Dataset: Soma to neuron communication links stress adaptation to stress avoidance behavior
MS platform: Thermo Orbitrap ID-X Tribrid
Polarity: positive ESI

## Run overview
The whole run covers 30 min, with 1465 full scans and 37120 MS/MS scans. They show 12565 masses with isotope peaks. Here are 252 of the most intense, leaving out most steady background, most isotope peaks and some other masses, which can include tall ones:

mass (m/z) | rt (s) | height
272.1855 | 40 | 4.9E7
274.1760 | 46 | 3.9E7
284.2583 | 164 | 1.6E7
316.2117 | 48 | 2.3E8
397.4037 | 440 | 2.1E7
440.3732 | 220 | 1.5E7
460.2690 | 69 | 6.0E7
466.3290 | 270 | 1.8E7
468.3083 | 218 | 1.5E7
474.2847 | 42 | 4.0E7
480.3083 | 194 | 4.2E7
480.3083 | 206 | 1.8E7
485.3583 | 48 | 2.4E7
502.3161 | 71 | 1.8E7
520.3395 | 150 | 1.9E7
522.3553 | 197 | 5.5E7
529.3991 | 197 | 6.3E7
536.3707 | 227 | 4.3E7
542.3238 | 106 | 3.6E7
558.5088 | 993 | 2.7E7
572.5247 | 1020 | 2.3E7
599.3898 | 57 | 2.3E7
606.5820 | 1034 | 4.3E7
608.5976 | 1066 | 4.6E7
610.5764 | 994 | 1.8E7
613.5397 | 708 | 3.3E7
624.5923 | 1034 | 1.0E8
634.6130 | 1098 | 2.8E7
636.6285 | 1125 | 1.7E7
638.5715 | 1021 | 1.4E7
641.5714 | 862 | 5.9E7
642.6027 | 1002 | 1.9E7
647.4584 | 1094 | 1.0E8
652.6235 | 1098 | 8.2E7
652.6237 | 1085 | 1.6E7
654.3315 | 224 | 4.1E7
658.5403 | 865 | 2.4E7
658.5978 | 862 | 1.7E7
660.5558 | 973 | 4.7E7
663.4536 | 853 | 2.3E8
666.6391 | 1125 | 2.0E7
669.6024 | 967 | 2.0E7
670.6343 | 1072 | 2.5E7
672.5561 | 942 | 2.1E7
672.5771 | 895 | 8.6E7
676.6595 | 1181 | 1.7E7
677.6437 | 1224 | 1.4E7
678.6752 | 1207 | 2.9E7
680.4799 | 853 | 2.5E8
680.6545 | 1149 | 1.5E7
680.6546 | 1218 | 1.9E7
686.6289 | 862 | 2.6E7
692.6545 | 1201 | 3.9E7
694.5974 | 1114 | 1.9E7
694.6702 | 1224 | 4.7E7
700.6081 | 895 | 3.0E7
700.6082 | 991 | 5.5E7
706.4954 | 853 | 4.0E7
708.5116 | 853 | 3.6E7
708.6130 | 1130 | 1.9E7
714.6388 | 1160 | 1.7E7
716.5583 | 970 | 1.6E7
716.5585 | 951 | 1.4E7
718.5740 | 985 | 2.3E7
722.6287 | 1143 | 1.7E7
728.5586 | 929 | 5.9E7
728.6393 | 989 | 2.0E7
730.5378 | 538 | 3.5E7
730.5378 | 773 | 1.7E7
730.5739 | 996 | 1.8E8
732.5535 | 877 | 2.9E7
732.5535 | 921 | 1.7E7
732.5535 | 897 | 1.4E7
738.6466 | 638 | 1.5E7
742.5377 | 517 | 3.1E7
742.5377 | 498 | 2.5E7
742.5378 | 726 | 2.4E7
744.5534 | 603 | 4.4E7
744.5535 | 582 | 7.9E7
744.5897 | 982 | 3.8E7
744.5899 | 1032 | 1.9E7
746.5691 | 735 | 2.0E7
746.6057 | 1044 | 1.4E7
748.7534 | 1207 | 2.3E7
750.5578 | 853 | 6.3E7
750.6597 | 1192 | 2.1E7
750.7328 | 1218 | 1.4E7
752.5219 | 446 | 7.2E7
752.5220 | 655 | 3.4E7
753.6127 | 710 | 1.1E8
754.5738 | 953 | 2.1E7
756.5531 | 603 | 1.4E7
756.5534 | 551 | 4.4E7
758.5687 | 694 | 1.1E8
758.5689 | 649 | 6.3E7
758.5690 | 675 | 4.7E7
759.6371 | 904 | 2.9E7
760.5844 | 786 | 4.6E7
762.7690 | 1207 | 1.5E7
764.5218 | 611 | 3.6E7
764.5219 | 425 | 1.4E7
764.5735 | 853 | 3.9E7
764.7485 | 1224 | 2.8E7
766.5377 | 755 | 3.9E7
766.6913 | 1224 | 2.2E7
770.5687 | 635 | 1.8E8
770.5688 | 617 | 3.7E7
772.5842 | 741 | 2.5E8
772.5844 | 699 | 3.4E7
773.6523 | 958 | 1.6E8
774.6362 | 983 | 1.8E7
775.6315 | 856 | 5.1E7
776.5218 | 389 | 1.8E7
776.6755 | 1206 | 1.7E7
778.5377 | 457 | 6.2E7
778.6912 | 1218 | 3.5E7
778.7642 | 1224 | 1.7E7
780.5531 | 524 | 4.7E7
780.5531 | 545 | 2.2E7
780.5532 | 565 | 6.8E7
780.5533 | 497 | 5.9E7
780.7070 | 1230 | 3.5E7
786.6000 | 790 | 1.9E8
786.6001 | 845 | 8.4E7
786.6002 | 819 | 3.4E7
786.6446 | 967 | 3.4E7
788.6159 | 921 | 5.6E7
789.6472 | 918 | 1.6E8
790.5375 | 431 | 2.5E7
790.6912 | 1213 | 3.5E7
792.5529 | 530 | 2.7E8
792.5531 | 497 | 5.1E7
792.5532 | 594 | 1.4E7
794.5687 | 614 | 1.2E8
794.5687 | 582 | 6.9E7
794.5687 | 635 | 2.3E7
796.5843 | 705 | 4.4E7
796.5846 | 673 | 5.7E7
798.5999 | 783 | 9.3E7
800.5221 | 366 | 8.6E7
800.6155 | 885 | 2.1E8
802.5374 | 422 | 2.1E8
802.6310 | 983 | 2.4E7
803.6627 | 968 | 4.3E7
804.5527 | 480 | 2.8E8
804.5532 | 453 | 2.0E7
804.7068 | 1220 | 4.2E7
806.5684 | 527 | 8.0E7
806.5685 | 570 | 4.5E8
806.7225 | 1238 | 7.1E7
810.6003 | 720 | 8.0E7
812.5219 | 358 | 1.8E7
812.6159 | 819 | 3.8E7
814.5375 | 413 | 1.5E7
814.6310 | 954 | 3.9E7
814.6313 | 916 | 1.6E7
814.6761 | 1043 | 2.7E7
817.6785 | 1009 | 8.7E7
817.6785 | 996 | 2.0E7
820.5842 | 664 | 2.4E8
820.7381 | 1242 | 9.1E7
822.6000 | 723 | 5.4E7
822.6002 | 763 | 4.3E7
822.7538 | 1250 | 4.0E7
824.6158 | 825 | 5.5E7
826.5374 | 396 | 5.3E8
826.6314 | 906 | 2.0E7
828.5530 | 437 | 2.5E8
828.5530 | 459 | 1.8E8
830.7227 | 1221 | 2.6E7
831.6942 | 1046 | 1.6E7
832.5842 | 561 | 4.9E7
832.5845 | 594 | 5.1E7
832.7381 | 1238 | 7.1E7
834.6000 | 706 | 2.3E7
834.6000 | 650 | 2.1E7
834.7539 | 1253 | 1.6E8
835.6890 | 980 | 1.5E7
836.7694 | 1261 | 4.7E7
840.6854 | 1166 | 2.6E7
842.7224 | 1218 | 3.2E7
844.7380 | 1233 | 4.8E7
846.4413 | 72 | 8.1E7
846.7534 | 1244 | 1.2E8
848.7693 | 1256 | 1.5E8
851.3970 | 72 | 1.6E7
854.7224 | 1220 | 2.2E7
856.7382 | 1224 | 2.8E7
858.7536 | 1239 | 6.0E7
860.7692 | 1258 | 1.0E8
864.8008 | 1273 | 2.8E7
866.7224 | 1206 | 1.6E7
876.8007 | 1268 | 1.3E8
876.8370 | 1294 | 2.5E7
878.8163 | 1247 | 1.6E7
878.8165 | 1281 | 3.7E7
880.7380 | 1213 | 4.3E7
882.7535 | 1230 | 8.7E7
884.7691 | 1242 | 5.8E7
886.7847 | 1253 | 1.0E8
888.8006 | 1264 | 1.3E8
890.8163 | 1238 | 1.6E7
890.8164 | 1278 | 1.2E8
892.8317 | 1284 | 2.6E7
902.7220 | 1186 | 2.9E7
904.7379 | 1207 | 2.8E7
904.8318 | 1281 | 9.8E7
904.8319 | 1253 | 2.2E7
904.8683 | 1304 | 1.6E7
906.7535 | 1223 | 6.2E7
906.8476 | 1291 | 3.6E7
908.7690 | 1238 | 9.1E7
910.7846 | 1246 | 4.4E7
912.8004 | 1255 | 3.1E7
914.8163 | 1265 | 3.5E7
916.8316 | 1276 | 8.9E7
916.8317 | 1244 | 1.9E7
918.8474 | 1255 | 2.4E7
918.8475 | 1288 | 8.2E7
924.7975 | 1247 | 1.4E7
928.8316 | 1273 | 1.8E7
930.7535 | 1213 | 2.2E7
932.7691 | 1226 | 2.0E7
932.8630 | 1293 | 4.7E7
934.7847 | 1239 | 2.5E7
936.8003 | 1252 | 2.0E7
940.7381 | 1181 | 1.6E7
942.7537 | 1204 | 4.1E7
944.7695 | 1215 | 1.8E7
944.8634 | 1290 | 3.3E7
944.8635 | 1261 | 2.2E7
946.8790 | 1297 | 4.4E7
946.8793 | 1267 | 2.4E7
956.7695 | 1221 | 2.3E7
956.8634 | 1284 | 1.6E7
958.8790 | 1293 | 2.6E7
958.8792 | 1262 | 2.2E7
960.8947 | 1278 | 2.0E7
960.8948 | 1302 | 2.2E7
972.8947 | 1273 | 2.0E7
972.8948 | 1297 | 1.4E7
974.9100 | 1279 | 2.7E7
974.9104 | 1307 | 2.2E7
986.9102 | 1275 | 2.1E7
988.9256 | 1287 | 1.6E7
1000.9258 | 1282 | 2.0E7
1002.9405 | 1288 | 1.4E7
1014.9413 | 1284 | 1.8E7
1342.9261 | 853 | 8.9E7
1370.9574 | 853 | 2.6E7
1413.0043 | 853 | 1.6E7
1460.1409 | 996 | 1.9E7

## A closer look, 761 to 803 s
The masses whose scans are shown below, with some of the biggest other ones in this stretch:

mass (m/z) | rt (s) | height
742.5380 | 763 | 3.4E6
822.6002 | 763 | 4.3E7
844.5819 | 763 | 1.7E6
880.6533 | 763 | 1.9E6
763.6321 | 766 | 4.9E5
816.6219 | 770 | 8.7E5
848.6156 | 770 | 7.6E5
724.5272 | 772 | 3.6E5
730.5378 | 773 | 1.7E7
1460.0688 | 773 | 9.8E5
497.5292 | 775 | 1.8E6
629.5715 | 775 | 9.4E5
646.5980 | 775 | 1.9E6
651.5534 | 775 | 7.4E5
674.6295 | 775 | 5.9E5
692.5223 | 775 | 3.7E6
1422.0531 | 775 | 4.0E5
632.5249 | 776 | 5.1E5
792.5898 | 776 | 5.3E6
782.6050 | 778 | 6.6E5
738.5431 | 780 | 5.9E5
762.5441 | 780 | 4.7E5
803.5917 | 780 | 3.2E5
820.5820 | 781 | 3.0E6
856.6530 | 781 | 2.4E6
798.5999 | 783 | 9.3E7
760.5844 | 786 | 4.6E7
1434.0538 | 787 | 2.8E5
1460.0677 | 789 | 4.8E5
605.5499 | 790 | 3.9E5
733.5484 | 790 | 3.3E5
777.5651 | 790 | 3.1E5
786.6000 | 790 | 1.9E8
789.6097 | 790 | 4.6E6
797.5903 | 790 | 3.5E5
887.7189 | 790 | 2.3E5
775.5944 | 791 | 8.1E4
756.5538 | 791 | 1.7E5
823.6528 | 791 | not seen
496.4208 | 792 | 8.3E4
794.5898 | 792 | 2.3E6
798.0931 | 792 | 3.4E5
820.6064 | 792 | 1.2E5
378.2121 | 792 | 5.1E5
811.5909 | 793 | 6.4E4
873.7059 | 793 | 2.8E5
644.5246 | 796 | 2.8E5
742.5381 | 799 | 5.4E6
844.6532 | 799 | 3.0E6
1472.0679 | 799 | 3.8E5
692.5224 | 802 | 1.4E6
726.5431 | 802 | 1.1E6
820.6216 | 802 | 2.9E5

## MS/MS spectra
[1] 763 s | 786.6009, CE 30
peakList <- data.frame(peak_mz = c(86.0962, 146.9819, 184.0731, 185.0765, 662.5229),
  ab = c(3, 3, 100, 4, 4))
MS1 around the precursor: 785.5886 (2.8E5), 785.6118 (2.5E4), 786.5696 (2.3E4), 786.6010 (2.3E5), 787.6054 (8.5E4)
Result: Composition C44H85NO8P+; not identified further. Estimated probability 1.00. Likely class: Glycerophospholipids.
Peak formulas, by exact mass:
- 184.0731 C5H15NO4P+

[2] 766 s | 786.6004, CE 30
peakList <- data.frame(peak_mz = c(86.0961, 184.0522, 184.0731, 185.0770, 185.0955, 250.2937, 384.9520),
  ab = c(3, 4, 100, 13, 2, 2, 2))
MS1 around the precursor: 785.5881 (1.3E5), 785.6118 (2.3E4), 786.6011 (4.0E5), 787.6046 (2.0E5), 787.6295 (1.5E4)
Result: phosphatidylcholine; PC 36:2; C44H84NO8P; [M+H]+.
Peak formulas, by exact mass:
- 184.0731 C5H15NO4P+

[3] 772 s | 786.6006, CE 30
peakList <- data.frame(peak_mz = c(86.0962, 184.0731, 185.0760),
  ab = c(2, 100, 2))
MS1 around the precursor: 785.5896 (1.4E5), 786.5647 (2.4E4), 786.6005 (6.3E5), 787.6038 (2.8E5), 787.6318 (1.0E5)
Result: Composition C44H85NO8P+; not identified further. Estimated probability 1.00. Likely class: Glycerophospholipids.
Peak formulas, by exact mass:
- 184.0731 C5H15NO4P+

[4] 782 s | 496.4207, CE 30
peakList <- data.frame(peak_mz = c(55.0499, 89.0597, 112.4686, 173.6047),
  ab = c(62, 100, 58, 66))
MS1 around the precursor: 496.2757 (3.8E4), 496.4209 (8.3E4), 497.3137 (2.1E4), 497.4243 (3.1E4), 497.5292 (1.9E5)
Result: Composition C26H58NO7+; not identified further. A better scan would help confirm this. Some main peaks are unassigned, so the spectrum may be mixed.

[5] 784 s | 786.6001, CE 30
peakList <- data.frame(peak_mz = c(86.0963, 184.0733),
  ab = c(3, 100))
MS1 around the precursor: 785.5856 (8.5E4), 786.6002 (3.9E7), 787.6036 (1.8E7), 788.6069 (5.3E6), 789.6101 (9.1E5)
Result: Composition C44H85NO8P+; not identified further. Estimated probability 1.00. Likely class: Glycerophospholipids.
Peak formulas, by exact mass:
- 184.0733 C5H15NO4P+

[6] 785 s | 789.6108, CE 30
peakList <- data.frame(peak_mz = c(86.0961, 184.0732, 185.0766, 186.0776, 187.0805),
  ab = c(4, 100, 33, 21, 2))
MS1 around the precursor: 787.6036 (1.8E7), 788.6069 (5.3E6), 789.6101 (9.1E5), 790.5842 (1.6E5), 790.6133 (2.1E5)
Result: Best ion formula, uncertain: C43H86N2O8P+.
Peak formulas, by exact mass:
- 86.0961 C5H12N+
- 184.0732 C5H15NO4P+

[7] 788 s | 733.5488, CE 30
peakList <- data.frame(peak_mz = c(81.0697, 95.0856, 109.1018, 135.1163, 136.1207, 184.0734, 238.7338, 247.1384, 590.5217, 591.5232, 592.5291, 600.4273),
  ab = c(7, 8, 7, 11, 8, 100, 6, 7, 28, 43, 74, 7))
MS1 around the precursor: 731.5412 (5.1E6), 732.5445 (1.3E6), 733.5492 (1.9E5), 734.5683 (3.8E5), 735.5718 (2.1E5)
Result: Best ion formula, uncertain: C39H78N2O8P+. A better scan would help confirm this. Estimated probability 0.70.
Peak formulas, by exact mass:
- 81.0697 C6H9+
- 95.0856 C7H11+
- 109.1018 C8H13+
- 135.1163 C10H15+
- 184.0734 C5H15NO4P+
- 592.5291 C37H70NO4+

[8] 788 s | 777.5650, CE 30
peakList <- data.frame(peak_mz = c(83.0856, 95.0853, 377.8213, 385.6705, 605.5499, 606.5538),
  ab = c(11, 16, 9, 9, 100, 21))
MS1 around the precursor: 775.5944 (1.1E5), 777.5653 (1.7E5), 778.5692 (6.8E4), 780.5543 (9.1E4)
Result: Likely formula C42H81O10P ([M+H]+, ion C42H82O10P+). Estimated probability 0.88. Likely class: Glycerophospholipids.
Peak formulas, by exact mass:
- 83.0856 C6H11+
- 95.0853 C7H11+
- 605.5499 C39H73O4+

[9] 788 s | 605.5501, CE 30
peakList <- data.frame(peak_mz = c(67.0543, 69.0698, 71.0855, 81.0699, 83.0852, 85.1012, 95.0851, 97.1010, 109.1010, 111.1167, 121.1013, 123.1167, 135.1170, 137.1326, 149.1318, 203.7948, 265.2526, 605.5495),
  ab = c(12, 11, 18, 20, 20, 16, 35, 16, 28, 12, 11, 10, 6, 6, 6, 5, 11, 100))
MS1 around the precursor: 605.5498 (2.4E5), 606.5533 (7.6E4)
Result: Appears at about the same time as scan 8, which has this ion among its fragments, so it may be a piece broken off in the ion source. Without that clue: Composition C39H73O4+; not identified further. Estimated probability 1.00. Likely class: Glycerolipids.
Peak formulas, by exact mass:
- 67.0543 C5H7+
- 69.0698 C5H9+
- 71.0855 C5H11+
- 81.0699 C6H9+
- 83.0852 C6H11+
- 85.1012 C6H13+
- 95.0851 C7H11+
- 97.1010 C7H13+
- 109.1010 C8H13+
- 111.1167 C8H15+
- 121.1013 C9H13+
- 123.1167 C9H15+
- 135.1170 C10H15+
- 137.1326 C10H17+
- 149.1318 C11H17+
- 265.2526 C18H33O+
- 605.5495 C39H73O4+ precursor

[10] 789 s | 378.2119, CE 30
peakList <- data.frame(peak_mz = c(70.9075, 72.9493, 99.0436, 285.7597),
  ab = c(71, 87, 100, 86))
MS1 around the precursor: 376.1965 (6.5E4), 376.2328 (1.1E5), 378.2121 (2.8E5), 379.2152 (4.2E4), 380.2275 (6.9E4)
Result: Best ion formula, uncertain: C17H32NO8+. Some main peaks are unassigned, so the spectrum may be mixed.

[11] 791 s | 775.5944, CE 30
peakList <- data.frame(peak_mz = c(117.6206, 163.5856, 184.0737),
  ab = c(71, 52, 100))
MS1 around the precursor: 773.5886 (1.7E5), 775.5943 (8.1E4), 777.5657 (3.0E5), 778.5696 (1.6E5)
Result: Composition C42H84N2O8P+; not identified further. A better scan would help confirm this. Some main peaks are unassigned, so the spectrum may be mixed.

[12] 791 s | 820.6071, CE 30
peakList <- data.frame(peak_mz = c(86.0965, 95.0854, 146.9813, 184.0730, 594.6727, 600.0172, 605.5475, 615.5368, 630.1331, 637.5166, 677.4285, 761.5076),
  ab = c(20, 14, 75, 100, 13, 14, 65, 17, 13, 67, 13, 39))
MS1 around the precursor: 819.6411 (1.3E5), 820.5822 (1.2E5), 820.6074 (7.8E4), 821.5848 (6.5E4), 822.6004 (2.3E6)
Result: Low-mass fragments fit 95.0854 C7H11+, 86.0965 C5H12N+. The spectrum may be mixed.

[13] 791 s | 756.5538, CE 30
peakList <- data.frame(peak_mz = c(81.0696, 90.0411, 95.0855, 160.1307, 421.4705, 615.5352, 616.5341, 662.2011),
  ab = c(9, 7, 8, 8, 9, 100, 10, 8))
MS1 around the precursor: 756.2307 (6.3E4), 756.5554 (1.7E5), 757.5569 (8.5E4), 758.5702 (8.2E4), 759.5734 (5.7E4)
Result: phosphatidylethanolamine; PE 37:3; C42H78NO8P; [M+H]+. Sum composition; the individual chains are not resolved.
Peak formulas, by exact mass:
- 81.0696 C6H9+
- 95.0855 C7H11+
- 615.5352 C40H71O4+

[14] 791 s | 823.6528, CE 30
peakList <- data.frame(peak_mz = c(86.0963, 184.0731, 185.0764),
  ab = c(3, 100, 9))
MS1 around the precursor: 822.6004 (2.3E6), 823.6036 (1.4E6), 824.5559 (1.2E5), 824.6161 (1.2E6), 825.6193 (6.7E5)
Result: A weak lead: PC 36:0;O, C44H88NO9P, [M+NH4]+. Estimated probability 0.60.
Peak formulas, by exact mass:
- 184.0731 C5H15NO4P+

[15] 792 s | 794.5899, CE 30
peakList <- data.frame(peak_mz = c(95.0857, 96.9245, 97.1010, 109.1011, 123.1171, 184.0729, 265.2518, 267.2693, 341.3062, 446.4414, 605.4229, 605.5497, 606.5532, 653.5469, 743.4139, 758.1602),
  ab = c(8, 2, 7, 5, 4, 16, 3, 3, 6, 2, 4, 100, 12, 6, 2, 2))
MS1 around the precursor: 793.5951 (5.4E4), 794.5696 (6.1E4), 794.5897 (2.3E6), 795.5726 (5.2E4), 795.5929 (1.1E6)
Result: Elutes with scan 8, and the two masses fit one molecule, C42H81O10P, as [M+H]+ there and [M+NH4]+ here. Lipid: PG 36:1 (C42H81O10P, [M+NH4]+).
Peak formulas, by exact mass:
- 95.0857 C7H11+
- 97.1010 C7H13+
- 109.1011 C8H13+
- 605.5497 C39H73O4+
- 653.5469 C36H78O7P+

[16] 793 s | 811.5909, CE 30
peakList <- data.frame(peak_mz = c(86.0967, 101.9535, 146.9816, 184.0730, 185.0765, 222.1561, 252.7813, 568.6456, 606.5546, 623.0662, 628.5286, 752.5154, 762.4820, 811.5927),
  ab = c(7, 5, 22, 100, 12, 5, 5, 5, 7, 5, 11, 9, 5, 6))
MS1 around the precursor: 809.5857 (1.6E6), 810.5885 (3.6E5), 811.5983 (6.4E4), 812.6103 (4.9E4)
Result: Low-mass fragments fit 86.0967 C5H12N+. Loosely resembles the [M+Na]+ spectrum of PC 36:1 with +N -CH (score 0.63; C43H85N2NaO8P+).

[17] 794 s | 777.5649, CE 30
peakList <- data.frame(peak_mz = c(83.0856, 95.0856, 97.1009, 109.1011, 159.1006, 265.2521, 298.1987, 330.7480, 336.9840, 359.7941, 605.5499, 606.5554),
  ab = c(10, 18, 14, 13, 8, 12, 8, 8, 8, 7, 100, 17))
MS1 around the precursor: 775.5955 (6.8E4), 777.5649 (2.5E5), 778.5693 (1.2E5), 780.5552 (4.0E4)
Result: Elutes with scan 15, and together they fit one molecule, C42H81O10P, as [M+NH4]+ there and [M+H]+ here. That would make the ion C42H82O10P+.
Peak formulas, by exact mass:
- 83.0856 C6H11+
- 95.0856 C7H11+
- 97.1009 C7H13+
- 109.1011 C8H13+
- 159.1006 C8H15O3+
- 265.2521 C18H33O+
- 605.5499 C39H73O4+

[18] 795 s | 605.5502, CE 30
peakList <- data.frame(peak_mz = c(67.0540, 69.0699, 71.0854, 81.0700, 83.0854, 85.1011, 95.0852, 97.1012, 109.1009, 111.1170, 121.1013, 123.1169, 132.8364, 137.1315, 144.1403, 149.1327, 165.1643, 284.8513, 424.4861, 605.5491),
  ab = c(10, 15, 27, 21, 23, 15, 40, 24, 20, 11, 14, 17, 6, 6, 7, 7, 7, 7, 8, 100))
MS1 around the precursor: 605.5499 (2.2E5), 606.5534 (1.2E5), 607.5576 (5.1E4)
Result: Comes out with scan 15, whose fragments include this mass, so it may be a piece broken off in the ion source. From this scan alone: Likely formula C39H74O5 ([M+H-H2O]+, ion C39H73O4+). Estimated probability 0.94. Likely class: Glycerolipids.
Peak formulas, by exact mass:
- 67.0540 C5H7+
- 69.0699 C5H9+
- 71.0854 C5H11+
- 81.0700 C6H9+
- 83.0854 C6H11+
- 85.1011 C6H13+
- 95.0852 C7H11+
- 97.1012 C7H13+
- 109.1009 C8H13+
- 111.1170 C8H15+
- 121.1013 C9H13+
- 123.1169 C9H15+
- 137.1315 C10H17+
- 149.1327 C11H17+
- 165.1643 C12H21+
- 605.5491 C39H73O4+ precursor

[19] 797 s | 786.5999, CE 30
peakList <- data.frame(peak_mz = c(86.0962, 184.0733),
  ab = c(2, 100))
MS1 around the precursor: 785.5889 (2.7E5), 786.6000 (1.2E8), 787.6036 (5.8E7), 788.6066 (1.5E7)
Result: Composition C44H85NO8P+; not identified further. Estimated probability 1.00. Likely class: Glycerophospholipids.
Peak formulas, by exact mass:
- 184.0733 C5H15NO4P+

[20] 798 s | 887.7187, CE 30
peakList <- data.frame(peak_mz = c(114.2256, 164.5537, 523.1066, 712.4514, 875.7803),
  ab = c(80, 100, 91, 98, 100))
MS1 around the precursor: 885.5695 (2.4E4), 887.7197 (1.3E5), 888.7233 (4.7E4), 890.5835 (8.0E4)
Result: Best ion formula, uncertain: C50H100N2O8P+. A better scan would help confirm this. Some main peaks are unassigned, so the spectrum may be mixed.

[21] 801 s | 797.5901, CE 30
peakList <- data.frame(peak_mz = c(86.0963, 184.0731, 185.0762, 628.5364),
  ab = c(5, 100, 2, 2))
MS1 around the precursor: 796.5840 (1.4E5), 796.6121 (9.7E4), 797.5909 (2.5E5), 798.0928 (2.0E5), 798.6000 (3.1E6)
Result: Best ion formula, uncertain: C45H83NO8P+.

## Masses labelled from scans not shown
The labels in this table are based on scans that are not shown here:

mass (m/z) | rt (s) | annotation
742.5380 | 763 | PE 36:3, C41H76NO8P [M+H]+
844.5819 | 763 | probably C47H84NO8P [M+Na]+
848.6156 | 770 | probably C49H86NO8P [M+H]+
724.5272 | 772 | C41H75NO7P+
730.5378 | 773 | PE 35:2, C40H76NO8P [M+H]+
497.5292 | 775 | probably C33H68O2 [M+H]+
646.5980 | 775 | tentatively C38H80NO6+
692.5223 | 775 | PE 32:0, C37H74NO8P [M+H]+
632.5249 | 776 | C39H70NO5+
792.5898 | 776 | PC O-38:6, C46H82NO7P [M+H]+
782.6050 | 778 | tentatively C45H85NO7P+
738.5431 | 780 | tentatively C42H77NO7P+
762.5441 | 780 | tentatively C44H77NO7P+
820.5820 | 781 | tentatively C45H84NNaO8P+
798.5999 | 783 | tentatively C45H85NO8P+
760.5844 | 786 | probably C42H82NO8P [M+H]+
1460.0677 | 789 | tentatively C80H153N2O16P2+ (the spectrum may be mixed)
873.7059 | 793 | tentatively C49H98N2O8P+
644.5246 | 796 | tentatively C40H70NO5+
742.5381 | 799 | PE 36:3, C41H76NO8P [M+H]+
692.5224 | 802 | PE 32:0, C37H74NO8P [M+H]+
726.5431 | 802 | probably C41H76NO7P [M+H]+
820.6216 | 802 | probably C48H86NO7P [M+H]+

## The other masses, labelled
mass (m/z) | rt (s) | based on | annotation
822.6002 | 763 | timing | probably [M+H]+ of the molecule that gives 844.5819 (C47H84NO8P)
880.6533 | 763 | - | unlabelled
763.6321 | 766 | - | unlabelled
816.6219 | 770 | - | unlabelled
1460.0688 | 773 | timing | probably [2M+H]+ of the molecule that gives 730.5378 (PE 35:2)
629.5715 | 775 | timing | probably [M+H]+ of the molecule that gives 646.5980 (tentatively C38H76O6)
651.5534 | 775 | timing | probably [M+Na]+ of the molecule that gives 646.5980 (tentatively C38H76O6)
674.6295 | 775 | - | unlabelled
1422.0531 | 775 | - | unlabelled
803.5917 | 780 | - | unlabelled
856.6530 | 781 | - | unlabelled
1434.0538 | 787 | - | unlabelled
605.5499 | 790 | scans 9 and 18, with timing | C39H73O4+, probably an in-source fragment of the molecule that gives 794.5898 (PG 36:1 or its isomer BMP)
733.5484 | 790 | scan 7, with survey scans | probably an isotope peak of 730.5378, and not the ion that its scan alone suggests
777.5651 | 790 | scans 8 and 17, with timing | probably [M+H]+ of the molecule that gives 794.5898 (PG 36:1 or its isomer BMP)
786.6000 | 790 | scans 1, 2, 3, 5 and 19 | PC 36:2, C44H84NO8P [M+H]+
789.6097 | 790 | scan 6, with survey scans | probably an isotope peak of 786.6000, and not the ion that its scan alone suggests
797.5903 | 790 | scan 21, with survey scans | probably an isotope peak of 794.5898
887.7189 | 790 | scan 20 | tentatively C50H100N2O8P+ (the spectrum may be mixed)
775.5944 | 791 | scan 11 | probably C42H84N2O8P+ (the spectrum may be mixed)
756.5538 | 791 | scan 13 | PE 37:3, C42H78NO8P [M+H]+
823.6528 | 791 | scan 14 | tentatively PC 36:0;O, C44H88NO9P [M+NH4]+ (not in the survey scan, so doubtful)
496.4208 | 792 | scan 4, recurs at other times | probably C26H58NO7+ (the spectrum may be mixed) (perhaps background, or a peak's tail)
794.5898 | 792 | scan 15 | PG 36:1 or its isomer BMP, C42H81O10P [M+NH4]+
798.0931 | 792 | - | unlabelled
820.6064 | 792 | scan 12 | unlabelled
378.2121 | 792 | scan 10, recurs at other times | tentatively C17H32NO8+ (the spectrum may be mixed) (perhaps background, or a peak's tail)
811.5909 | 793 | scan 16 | unlabelled
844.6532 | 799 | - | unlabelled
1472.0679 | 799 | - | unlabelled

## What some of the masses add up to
- At 763 s, 2 masses probably come from one molecule, C47H84NO8P: 844.5819 [M+Na]+ and 822.6002 [M+H]+.
- At 773 s, 2 masses probably come from one molecule, PE 35:2 (C40H76NO8P): 730.5378 [M+H]+ and 1460.0688 [2M+H]+.
- At 775 s, 3 masses probably come from one molecule, C38H76O6: 646.5980 [M+NH4]+, 629.5715 [M+H]+ and 651.5534 [M+Na]+.
- At 792 s, 3 masses probably come from one molecule, PG 36:1 or its isomer BMP (C42H81O10P): 794.5898 [M+NH4]+, 777.5651 [M+H]+ and 605.5499 fragment.